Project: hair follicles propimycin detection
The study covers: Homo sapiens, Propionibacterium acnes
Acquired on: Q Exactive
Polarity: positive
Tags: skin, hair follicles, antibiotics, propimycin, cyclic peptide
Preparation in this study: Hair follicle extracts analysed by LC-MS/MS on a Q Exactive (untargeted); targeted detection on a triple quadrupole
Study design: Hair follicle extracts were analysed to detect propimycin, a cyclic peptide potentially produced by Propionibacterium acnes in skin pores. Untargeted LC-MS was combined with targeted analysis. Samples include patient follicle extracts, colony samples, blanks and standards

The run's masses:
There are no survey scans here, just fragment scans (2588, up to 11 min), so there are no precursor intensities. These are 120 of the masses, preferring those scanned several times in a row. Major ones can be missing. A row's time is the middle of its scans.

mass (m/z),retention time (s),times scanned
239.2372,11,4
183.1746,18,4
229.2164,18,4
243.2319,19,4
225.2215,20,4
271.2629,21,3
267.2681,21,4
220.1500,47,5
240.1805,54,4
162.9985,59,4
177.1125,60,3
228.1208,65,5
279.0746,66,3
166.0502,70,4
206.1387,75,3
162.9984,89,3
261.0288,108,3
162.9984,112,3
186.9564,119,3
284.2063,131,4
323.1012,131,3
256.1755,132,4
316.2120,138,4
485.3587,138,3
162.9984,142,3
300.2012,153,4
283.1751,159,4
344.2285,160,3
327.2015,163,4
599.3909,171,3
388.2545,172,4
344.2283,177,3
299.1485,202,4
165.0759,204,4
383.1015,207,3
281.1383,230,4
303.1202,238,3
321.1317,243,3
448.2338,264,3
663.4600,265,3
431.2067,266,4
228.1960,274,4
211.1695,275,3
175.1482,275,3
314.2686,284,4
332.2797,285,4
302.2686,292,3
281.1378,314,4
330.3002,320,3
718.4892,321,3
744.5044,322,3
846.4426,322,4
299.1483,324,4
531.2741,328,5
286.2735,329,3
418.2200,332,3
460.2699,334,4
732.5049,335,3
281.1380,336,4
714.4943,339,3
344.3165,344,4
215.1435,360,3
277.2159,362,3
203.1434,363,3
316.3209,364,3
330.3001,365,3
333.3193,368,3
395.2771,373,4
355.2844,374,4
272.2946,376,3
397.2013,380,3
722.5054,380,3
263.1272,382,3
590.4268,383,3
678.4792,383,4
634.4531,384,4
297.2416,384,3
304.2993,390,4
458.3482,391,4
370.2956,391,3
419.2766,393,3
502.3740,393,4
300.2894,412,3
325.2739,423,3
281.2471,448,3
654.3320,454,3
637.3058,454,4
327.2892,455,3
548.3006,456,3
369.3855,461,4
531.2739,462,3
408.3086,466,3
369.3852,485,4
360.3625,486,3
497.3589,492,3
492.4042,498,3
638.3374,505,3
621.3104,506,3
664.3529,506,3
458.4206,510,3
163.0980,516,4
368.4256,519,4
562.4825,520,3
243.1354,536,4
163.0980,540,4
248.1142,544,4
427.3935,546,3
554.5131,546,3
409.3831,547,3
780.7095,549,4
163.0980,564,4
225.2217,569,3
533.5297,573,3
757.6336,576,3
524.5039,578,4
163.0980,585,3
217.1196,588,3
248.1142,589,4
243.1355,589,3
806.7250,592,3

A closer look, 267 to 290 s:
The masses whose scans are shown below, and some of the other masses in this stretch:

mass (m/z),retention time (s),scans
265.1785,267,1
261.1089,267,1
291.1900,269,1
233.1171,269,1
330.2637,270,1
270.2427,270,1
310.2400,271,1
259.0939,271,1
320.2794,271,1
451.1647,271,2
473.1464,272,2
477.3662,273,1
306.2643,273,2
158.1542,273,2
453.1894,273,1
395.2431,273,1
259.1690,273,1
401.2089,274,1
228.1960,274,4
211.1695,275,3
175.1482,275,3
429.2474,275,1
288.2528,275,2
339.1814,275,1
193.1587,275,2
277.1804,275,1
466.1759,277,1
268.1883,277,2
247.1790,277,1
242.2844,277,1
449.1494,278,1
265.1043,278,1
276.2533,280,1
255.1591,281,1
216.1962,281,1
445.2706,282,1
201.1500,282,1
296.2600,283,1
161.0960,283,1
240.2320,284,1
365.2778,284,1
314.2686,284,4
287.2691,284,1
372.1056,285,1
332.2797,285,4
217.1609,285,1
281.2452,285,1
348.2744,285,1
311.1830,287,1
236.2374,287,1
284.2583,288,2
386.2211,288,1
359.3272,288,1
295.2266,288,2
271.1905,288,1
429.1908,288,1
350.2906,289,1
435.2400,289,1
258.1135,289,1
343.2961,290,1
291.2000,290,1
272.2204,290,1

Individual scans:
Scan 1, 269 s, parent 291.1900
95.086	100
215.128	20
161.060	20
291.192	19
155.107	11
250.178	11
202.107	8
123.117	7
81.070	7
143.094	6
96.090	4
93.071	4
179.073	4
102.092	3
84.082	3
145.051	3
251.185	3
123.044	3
By mass alone: 155.107 C9H15O2+, 95.086 C7H11+, 81.070 C6H9+.

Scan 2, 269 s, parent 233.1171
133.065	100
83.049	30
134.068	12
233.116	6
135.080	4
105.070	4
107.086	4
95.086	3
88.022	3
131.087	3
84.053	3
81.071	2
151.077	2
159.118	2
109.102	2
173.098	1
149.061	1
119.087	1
The ion is C14H17O3+. Estimated probability 0.99.

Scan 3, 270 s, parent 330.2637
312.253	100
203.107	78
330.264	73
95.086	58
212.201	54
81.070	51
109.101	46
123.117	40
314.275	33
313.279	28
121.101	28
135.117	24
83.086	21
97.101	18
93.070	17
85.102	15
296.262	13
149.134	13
The ion is C18H36NO4+. Estimated probability 1.00.

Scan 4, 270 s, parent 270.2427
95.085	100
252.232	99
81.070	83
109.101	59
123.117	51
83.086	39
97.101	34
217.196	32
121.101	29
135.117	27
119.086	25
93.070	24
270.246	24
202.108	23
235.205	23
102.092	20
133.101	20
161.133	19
The ion is C16H32NO2+. Estimated probability 0.98.

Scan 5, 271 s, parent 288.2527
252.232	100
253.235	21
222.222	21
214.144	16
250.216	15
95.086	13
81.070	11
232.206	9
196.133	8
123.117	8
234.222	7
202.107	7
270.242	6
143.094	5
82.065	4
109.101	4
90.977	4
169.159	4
C16H34NO3+; most likely C16H33NO3 as [M+H]+. No structure assigned. Estimated probability 0.97.

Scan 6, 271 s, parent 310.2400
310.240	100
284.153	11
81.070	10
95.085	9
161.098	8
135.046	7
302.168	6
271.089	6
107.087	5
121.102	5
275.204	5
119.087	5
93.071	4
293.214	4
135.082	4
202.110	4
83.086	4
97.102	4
Precursor loses NH3 to 293.214. By mass alone: 95.085 C7H11+, 81.070 C6H9+.

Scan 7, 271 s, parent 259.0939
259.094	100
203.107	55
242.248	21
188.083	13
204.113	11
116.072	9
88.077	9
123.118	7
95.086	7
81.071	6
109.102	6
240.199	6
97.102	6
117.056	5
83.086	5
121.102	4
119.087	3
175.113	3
Best ion formula, uncertain: C13H16NaO4+. Estimated probability 0.86.

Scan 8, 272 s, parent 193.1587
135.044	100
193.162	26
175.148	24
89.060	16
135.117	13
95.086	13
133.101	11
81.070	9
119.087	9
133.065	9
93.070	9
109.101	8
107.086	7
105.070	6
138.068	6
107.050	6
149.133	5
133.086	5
Precursor loses H2O to 175.148. The ion is C13H21O+. Possibly formed in the source. Much of the strong signal is not assigned to this ion.

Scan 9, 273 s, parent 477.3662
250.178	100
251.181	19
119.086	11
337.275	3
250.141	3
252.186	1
[2M+Na]+ of C13H25NO2; a weak lead is 13-aminotridec-8-enoic acid, NCCCCC=CCCCCCCC(=O)O or something close to it. Estimated probability 0.62. Likely class: Fatty Acyls. Another ion of the same compound would help confirm this.

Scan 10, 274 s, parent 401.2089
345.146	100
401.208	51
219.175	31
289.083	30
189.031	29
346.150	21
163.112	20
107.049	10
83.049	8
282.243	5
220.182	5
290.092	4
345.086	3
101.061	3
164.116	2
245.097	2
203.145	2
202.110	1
Precursor loses C4H8 to 345.146. By mass alone: 163.112 C11H15O+, 83.049 C5H7O+. Formula candidates: C25H30NaO3+ 0.10.

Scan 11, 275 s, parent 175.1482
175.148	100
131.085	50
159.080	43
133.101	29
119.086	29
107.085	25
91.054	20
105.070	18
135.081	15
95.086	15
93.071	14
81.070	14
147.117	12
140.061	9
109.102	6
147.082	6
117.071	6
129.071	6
The ion is C13H19+. Estimated probability 0.97.

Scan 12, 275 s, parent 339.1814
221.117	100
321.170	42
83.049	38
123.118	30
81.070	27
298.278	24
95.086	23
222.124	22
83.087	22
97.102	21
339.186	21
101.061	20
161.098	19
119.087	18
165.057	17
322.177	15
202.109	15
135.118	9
Precursor loses H2O to 321.170. By mass alone: 83.049 C5H7O+, 81.070 C6H9+. Formula candidates: C18H27O6+ 0.60. The first would be C18H26O6 as [M+H]+.

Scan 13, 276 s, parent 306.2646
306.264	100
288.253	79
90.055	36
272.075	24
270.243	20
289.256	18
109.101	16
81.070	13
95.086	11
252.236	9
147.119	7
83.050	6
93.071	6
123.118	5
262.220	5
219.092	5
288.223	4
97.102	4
Precursor loses 2 H2O to 270.243. C16H36NO4+; most likely C16H35NO4 as [M+H]+. No structure assigned. Estimated probability 0.76.

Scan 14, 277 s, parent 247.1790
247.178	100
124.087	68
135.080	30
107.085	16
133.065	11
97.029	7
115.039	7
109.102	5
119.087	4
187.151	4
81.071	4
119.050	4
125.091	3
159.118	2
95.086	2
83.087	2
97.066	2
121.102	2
The ion is C13H24N2NaO+. Another ion of the same compound would help confirm this.

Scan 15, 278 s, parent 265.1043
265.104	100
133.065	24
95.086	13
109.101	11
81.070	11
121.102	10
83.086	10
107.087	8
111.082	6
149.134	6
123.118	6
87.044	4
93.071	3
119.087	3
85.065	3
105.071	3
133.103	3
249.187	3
By mass alone: 109.101 C8H13+, 95.086 C7H11+, 93.071 C7H9+, 87.044 C4H7O2+, 81.070 C6H9+.

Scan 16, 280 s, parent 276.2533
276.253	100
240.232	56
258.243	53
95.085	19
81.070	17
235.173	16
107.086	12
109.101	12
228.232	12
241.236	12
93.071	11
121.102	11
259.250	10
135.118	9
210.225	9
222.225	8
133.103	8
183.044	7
Precursor loses H2O to 258.243, 2 H2O to 240.232. C15H34NO3+; most likely C15H33NO3 as [M+H]+. No structure assigned. Estimated probability 0.86.

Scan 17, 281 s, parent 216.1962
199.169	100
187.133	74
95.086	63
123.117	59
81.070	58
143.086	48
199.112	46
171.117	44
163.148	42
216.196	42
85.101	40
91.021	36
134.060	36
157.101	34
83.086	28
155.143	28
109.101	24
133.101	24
Precursor loses NH3 to 199.169. The ion is C12H26NO2+.

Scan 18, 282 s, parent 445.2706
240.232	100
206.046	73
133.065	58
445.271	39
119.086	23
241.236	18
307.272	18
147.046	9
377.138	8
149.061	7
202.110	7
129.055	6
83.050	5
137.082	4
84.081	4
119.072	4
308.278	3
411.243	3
[M+Na]+ of C20H42N2O5S; probably CCCCCCCCCCCC(=O)NCCC[N+](C)(C)CC(O)CS(=O)(=O)[O-] or a near isomer. Estimated probability 0.72. Likely class: Fatty Acyls.

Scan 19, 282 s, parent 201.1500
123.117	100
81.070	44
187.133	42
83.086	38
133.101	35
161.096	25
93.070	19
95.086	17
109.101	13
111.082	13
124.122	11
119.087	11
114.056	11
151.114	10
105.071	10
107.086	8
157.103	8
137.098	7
C11H21O3+; most likely C11H20O3 as [M+H]+. No structure assigned. Estimated probability 0.96.
Chance of each structure for C11H20O3 [M+H]+: Methyl 9-oxodecanoate, COC(=O)CCCCCCCC(C)=O 43%; methyl (2S,4S,6R)-2,4,6-trimethyl-7-oxoheptanoate, COC(=O)C(C)CC(C)CC(C)C=O 5%; something else 52%

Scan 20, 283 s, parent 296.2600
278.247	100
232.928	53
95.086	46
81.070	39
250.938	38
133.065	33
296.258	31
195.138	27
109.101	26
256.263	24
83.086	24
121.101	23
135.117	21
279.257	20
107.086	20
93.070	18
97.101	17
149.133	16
Best ion formula, uncertain: C18H34NO2+. Another ion of the same compound would help confirm this. Estimated probability 0.78.

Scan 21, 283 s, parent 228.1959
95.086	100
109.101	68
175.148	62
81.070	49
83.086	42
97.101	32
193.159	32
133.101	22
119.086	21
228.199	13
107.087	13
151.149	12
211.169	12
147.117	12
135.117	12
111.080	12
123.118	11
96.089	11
Comes out with scan 9, and the two masses fit one molecule, C13H25NO2, as [2M+Na]+ there and [M+H]+ here. The ion is then C13H26NO2+.

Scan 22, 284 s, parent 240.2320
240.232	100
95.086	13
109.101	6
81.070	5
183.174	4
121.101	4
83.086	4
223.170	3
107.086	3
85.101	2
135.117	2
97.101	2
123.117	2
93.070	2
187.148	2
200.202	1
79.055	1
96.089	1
Elutes with scan 16, and the two masses fit one molecule, C15H33NO3, as [M+H]+ there and [M+H-2H2O]+ here. That would make the ion C15H30NO+.

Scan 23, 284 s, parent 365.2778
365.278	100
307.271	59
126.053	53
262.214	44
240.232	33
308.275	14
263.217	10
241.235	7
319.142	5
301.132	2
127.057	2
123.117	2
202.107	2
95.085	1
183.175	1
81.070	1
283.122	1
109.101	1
[M+Na]+ of C19H38N2O3: Lauramidopropyl betaine, CCCCCCCCCCCC(=O)NCCC[N+](C)(C)CC(=O)[O-], or an isomer much like it. Estimated probability 0.92. Likely class: Carboxylic acids and derivatives.

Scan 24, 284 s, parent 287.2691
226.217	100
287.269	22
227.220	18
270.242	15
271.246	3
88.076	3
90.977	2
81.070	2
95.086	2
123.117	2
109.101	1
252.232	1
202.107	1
C16H35N2O2+; most likely C16H34N2O2 as [M+H]+. No structure assigned. Estimated probability 0.95.

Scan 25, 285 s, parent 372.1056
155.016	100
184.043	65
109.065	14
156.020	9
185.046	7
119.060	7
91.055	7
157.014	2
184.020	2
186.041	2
Best ion formula, uncertain: C15H22N3O4S2+. Estimated probability 0.65. Likely class: Benzene and substituted derivatives.

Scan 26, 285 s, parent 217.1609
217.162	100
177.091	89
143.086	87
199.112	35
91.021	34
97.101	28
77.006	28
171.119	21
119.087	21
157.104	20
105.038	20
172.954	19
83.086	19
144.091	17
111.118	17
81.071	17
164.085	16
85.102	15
Precursor loses C2H6O to 171.119. Best ion formula, uncertain: C12H25OS+. This spectrum alone may not be enough to confirm it.

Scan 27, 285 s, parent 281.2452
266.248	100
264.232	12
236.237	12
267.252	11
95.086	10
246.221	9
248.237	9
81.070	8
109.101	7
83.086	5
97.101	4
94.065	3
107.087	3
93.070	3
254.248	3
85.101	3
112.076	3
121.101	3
By mass alone: 81.070 C6H9+.

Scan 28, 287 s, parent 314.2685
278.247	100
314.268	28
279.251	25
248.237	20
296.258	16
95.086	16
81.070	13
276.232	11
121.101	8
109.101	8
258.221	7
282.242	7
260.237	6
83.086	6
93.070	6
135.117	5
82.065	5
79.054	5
The ion is C18H36NO3+. Estimated probability 0.99.

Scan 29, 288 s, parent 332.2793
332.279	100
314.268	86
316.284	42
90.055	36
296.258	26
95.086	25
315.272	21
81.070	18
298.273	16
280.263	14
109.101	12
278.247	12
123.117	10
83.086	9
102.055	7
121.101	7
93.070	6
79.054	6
The ion is C18H38NO4+. Estimated probability 0.99.

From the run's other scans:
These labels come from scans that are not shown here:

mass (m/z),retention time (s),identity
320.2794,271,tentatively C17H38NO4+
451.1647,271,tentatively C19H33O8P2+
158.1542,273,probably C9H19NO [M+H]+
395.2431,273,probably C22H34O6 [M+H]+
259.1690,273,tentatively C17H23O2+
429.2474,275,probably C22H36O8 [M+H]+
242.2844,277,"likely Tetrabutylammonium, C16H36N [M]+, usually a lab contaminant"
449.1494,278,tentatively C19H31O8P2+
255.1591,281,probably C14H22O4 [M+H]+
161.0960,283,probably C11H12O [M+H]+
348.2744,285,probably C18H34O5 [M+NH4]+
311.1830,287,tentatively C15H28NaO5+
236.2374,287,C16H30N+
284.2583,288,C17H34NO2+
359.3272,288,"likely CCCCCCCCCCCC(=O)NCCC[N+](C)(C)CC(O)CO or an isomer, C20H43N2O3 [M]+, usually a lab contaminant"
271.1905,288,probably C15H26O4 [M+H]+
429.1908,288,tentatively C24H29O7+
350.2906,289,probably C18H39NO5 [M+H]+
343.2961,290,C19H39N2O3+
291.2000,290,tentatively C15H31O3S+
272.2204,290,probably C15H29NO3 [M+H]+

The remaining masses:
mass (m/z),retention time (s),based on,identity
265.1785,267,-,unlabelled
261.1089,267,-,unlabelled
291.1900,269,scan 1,unlabelled
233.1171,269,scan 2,C14H17O3+
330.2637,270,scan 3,C18H36NO4+
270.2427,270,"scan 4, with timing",probably [M+H-2H2O]+ of the molecule that gives 306.2643 (C16H35NO4)
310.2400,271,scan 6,unlabelled
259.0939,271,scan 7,tentatively C13H16NaO4+
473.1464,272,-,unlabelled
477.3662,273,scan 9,"tentatively 13-aminotridec-8-enoic acid or an isomer, C13H25NO2 [2M+Na]+"
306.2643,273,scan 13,probably C16H35NO4 [M+H]+
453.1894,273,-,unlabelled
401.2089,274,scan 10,unlabelled
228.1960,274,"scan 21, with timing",probably [M+H]+ of the molecule that gives 477.3662 (tentatively 13-aminotridec-8-enoic acid or an isomer)
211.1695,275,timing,probably [M+H-NH3]+ of the molecule that gives 477.3662 (tentatively 13-aminotridec-8-enoic acid or an isomer)
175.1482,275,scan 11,C13H19+
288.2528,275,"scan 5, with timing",probably [M+H-H2O]+ of the molecule that gives 306.2643 (C16H35NO4)
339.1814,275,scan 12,unlabelled
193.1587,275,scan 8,probably C13H21O+ (the spectrum may be mixed)
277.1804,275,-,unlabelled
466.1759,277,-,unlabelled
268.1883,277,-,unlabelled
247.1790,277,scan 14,probably C13H24N2NaO+
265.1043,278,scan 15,unlabelled
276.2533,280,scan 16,probably C15H33NO3 [M+H]+
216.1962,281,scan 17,probably C12H26NO2+
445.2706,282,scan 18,"likely CCCCCCCCCCCC(=O)NCCC[N+](C)(C)CC(O)CS(=O)(=O)[O-] or an isomer, C20H42N2O5S [M+Na]+, usually a lab contaminant"
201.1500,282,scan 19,probably C11H20O3 [M+H]+
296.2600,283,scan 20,tentatively C18H34NO2+
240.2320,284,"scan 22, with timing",probably [M+H-2H2O]+ of the molecule that gives 276.2533 (C15H33NO3)
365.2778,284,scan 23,"Lauramidopropyl betaine or an isomer, C19H38N2O3 [M+Na]+, usually a lab contaminant"
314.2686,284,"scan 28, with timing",probably [M+H-2H2O]+ of the molecule that gives 350.2906 (C18H39NO5)
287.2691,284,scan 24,probably C16H34N2O2 [M+H]+
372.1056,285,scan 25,tentatively C15H22N3O4S2+
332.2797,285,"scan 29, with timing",probably [M+H-H2O]+ of the molecule that gives 350.2906 (C18H39NO5)
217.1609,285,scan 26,tentatively C12H25OS+
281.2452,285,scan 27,unlabelled
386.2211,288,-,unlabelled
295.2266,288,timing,probably [M+H-2H2O]+ of the molecule that gives 348.2744 (C18H34O5)
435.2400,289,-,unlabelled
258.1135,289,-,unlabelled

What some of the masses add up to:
- At 273 s, 3 masses probably come from one molecule, tentatively 13-aminotridec-8-enoic acid or an isomer (C13H25NO2): 477.3662 [2M+Na]+, 228.1960 [M+H]+ and 211.1695 [M+H-NH3]+.
- At 273 s, 3 masses probably come from one molecule, C16H35NO4: 306.2643 [M+H]+, 288.2528 [M+H-H2O]+ and 270.2427 [M+H-2H2O]+.
- At 280 s, 2 masses probably come from one molecule, C15H33NO3: 276.2533 [M+H]+ and 240.2320 [M+H-2H2O]+.
- At 285 s, 2 masses probably come from one molecule, C18H34O5: 348.2744 [M+NH4]+ and 295.2266 [M+H-2H2O]+.
- At 289 s, 3 masses probably come from one molecule, C18H39NO5: 350.2906 [M+H]+, 332.2797 [M+H-H2O]+ and 314.2686 [M+H-2H2O]+.